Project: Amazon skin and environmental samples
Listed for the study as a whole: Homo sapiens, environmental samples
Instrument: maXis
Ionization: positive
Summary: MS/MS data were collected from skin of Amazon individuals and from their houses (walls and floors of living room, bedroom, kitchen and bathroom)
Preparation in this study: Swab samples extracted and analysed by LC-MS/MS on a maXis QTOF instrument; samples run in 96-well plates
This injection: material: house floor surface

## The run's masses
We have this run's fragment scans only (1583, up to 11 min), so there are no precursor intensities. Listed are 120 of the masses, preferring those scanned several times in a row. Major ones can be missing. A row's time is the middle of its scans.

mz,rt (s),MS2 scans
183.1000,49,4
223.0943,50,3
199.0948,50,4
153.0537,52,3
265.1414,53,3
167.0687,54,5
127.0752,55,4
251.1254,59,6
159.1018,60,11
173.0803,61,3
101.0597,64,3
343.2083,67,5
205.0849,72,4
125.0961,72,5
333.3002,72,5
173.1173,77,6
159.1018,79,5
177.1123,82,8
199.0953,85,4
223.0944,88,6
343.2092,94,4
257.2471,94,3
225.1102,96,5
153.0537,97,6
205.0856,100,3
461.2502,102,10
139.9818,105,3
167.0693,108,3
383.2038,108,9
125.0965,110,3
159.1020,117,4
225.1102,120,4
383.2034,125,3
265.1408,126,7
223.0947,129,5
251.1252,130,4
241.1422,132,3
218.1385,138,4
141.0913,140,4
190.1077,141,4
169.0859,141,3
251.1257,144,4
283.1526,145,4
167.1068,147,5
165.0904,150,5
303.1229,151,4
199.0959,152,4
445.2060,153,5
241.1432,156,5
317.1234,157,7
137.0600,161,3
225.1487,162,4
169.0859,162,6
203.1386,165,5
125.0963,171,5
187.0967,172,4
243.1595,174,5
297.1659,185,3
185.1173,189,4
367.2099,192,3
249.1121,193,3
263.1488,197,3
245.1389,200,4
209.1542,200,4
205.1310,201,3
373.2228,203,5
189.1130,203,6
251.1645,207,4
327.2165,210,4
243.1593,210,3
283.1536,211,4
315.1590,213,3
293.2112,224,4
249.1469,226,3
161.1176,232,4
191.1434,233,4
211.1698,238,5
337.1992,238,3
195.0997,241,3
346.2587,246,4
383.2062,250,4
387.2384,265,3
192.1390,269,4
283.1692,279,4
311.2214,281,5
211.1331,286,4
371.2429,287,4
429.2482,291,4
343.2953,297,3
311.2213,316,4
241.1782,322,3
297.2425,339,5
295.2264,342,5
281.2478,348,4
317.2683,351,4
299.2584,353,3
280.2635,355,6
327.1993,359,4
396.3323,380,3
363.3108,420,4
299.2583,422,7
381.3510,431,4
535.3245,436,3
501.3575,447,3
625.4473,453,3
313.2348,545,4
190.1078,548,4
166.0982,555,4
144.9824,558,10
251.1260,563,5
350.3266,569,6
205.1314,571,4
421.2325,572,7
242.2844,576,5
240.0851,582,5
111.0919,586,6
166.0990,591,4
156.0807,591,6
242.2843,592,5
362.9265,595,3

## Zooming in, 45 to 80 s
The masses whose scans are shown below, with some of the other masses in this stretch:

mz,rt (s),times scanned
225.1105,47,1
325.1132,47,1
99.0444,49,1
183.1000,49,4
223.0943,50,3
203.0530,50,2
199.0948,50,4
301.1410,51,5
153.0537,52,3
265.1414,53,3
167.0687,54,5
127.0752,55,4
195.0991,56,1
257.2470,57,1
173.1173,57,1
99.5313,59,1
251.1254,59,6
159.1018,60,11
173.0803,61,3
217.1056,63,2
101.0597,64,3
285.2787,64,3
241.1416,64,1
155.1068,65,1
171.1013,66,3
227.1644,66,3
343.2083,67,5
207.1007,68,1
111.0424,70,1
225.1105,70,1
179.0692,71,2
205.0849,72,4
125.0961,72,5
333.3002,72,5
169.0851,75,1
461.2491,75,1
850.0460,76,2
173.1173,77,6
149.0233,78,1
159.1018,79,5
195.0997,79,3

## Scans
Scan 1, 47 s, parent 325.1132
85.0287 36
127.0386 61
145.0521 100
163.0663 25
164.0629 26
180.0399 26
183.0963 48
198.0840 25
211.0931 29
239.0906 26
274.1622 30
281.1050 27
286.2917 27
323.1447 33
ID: Best ion formula, uncertain: C12H21O10+. This scan alone may not settle the call. Much of the strong signal is not assigned to this ion.

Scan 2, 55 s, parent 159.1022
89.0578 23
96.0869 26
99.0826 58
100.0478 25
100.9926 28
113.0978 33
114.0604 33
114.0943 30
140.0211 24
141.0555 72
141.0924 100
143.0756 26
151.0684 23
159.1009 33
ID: The ion is C8H15O3+. Much of the strong signal is not assigned to this ion.

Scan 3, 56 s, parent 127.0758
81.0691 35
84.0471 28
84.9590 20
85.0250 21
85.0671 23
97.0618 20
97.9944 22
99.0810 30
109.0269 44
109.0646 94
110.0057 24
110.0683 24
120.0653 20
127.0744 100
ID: The ion is C7H11O2+.

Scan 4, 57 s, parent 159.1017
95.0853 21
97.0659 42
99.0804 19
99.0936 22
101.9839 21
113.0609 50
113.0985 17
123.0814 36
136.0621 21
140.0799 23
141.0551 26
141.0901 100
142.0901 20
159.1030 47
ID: Likely formula C8H14O3 ([M+H]+, ion C8H15O3+).

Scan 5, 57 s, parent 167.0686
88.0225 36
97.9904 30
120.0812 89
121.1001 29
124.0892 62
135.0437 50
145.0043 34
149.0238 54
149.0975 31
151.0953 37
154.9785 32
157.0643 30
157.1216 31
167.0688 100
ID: No formula scored well. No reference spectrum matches.

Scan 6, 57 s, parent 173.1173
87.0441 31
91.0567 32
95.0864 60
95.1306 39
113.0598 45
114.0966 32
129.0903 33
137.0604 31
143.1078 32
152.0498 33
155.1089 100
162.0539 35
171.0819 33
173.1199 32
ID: Likely formula C9H16O3 ([M+H]+, ion C9H17O3+). Much of the strong signal is not assigned to this ion.

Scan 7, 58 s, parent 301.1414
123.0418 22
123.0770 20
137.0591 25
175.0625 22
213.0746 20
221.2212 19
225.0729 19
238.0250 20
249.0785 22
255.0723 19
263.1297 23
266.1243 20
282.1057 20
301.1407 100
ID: Best ion formula, uncertain: C16H22NaO4+. Much of the strong signal is not assigned to this ion.

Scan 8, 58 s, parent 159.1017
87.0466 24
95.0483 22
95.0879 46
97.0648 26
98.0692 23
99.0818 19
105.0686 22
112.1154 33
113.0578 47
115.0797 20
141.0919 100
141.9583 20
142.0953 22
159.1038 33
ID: The ion is C8H15O3+. Much of the strong signal is not assigned to this ion.

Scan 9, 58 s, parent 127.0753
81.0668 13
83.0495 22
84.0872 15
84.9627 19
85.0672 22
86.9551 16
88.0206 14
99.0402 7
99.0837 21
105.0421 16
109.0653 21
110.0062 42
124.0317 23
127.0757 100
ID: Likely formula C7H10O2 ([M+H]+, ion C7H11O2+).

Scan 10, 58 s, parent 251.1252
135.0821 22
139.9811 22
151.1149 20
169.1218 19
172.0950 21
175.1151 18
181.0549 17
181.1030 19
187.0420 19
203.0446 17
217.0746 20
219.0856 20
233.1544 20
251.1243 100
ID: Best ion formula, uncertain: C12H20NaO4+. Much of the strong signal is not assigned to this ion.

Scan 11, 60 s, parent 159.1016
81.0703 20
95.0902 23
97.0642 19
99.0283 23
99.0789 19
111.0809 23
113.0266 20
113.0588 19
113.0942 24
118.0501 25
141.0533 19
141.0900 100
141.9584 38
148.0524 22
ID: Likely formula C8H14O3 ([M+H]+, ion C8H15O3+). Much of the strong signal is not assigned to this ion.

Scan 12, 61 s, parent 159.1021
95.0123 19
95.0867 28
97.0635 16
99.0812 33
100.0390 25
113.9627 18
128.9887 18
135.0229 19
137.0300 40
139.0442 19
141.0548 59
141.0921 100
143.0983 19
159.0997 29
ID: The ion is C8H15O3+.

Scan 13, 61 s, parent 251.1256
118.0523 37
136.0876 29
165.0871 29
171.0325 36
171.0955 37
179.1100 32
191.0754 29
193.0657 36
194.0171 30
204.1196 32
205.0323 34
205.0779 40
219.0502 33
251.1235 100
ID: Best ion formula, uncertain: C12H20NaO4+. This scan alone may not settle the call. Much of the strong signal is not assigned to this ion.

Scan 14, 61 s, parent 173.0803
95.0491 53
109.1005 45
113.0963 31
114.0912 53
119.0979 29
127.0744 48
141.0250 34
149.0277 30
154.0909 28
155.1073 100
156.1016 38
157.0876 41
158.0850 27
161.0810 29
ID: Best ion formula, uncertain: C8H13O4+. This scan alone may not settle the call. Much of the strong signal is not assigned to this ion.

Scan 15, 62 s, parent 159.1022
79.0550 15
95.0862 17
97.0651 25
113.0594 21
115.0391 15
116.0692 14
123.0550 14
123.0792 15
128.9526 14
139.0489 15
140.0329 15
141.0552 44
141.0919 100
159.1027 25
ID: The ion is C8H15O3+.

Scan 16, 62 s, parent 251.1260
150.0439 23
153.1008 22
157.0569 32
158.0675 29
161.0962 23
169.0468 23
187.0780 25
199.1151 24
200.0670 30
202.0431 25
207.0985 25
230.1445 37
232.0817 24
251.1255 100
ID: Best ion formula, uncertain: C12H20NaO4+. This scan alone may not settle the call.

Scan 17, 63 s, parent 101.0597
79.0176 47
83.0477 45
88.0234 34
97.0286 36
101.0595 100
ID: Best ion formula, uncertain: C5H9O2+. This ion alone may not settle the call.

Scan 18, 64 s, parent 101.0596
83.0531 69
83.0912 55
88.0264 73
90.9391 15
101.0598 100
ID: Best ion formula, uncertain: C5H9O2+.

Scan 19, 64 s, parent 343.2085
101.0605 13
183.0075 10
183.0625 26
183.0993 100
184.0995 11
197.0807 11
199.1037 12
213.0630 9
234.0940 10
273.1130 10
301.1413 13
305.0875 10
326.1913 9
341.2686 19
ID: Best ion formula, uncertain: C16H32NaO6+. This scan alone may not settle the call.
Peak formulas, by exact mass:
101.0605: C5H9O2+
183.0625: C7H12NaO4+
183.0993: C8H16NaO3+

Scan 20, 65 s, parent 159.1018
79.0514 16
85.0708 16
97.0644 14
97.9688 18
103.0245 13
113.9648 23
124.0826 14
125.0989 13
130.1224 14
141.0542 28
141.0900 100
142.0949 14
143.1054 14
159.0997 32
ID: The ion is C8H15O3+. Much of the strong signal is not assigned to this ion.

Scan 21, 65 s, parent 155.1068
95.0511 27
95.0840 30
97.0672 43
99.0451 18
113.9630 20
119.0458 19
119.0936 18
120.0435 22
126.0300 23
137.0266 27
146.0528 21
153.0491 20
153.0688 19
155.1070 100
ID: The ion is C9H15O2+. Much of the strong signal is not assigned to this ion.

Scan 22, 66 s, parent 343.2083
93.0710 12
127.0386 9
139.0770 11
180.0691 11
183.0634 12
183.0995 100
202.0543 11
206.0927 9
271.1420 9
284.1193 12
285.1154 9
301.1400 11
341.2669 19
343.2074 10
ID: Best ion formula, uncertain: C16H32NaO6+. This scan alone may not settle the call.
Peak formulas, by exact mass:
127.0386: C6H7O3+
183.0634: C7H12NaO4+
183.0995: C8H16NaO3+
343.2074: C16H32NaO6+ (precursor)

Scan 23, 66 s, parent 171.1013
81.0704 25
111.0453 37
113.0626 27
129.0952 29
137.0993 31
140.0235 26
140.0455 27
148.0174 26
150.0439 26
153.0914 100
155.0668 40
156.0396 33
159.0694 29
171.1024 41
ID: The ion is C9H15O3+. Much of the strong signal is not assigned to this ion.

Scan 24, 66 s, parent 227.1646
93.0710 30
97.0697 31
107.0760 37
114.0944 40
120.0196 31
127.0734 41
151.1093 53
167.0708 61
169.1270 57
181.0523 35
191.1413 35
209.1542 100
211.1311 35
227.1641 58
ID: Best ion formula, uncertain: C13H23O3+. Much of the strong signal is not assigned to this ion.

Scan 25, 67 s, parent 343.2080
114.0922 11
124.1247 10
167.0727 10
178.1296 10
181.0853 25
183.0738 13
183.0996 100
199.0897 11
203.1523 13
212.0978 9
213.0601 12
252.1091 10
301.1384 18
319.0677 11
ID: Best ion formula, uncertain: C16H32NaO6+. This scan alone may not settle the call.
Peak formulas, by exact mass:
181.0853: C10H13O3+
183.0996: C8H16NaO3+

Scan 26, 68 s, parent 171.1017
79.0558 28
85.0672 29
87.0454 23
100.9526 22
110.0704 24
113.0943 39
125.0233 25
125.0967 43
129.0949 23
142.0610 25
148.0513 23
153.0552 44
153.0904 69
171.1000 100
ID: Precursor loses H2O to 153.0904, CH2O2 to 125.0967. By mass alone: 125.0967 C8H13O+. No formula scored well. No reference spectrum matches.

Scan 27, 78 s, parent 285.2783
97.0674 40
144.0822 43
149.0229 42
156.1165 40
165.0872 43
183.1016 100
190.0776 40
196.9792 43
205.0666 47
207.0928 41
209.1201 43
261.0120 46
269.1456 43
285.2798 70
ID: Best ion formula, uncertain: C18H37O2+. This scan alone may not settle the call. Much of the strong signal is not assigned to this ion.

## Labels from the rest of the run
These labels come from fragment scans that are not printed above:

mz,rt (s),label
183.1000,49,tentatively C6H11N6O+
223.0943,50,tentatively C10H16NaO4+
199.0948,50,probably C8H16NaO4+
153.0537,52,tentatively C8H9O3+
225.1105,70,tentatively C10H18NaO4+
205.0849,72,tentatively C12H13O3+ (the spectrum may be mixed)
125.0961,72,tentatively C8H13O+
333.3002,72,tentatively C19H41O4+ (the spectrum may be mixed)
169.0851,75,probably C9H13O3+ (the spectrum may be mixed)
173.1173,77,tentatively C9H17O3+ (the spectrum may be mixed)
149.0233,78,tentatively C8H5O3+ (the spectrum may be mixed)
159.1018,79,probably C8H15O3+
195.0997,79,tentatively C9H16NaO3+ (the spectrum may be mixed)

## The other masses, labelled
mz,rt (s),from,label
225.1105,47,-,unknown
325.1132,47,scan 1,tentatively C12H21O10+ (the spectrum may be mixed)
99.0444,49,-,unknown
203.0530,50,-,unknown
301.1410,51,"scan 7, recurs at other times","tentatively C16H22NaO4+ (the spectrum may be mixed) (perhaps background, or a peak's tail)"
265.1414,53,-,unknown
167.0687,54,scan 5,unknown
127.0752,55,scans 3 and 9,probably C7H10O2 [M+H]+
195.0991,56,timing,probably [M+Na]+ of the molecule that gives 173.1173 (C9H16O3)
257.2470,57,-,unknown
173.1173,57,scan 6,probably C9H16O3 [M+H]+ (the spectrum may be mixed)
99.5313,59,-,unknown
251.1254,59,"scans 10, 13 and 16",tentatively C12H20NaO4+ (the spectrum may be mixed)
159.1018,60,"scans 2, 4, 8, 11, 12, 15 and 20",probably C8H14O3 [M+H]+
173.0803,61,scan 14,tentatively C8H13O4+ (the spectrum may be mixed)
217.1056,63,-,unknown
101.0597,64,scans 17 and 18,tentatively C5H9O2+
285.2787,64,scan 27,tentatively C18H37O2+ (the spectrum may be mixed)
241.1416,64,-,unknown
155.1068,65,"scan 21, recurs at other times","probably C9H15O2+ (the spectrum may be mixed) (perhaps background, or a peak's tail)"
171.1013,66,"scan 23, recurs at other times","probably C9H15O3+ (the spectrum may be mixed) (perhaps background, or a peak's tail)"
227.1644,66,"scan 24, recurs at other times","tentatively C13H23O3+ (the spectrum may be mixed) (perhaps background, or a peak's tail)"
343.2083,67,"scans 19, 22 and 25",tentatively C16H32NaO6+
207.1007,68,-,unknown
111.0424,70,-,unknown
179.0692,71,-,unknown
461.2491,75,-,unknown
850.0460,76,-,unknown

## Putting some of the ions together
- At 57 s, 2 masses probably come from one molecule, C9H16O3: 173.1173 [M+H]+ and 195.0991 [M+Na]+.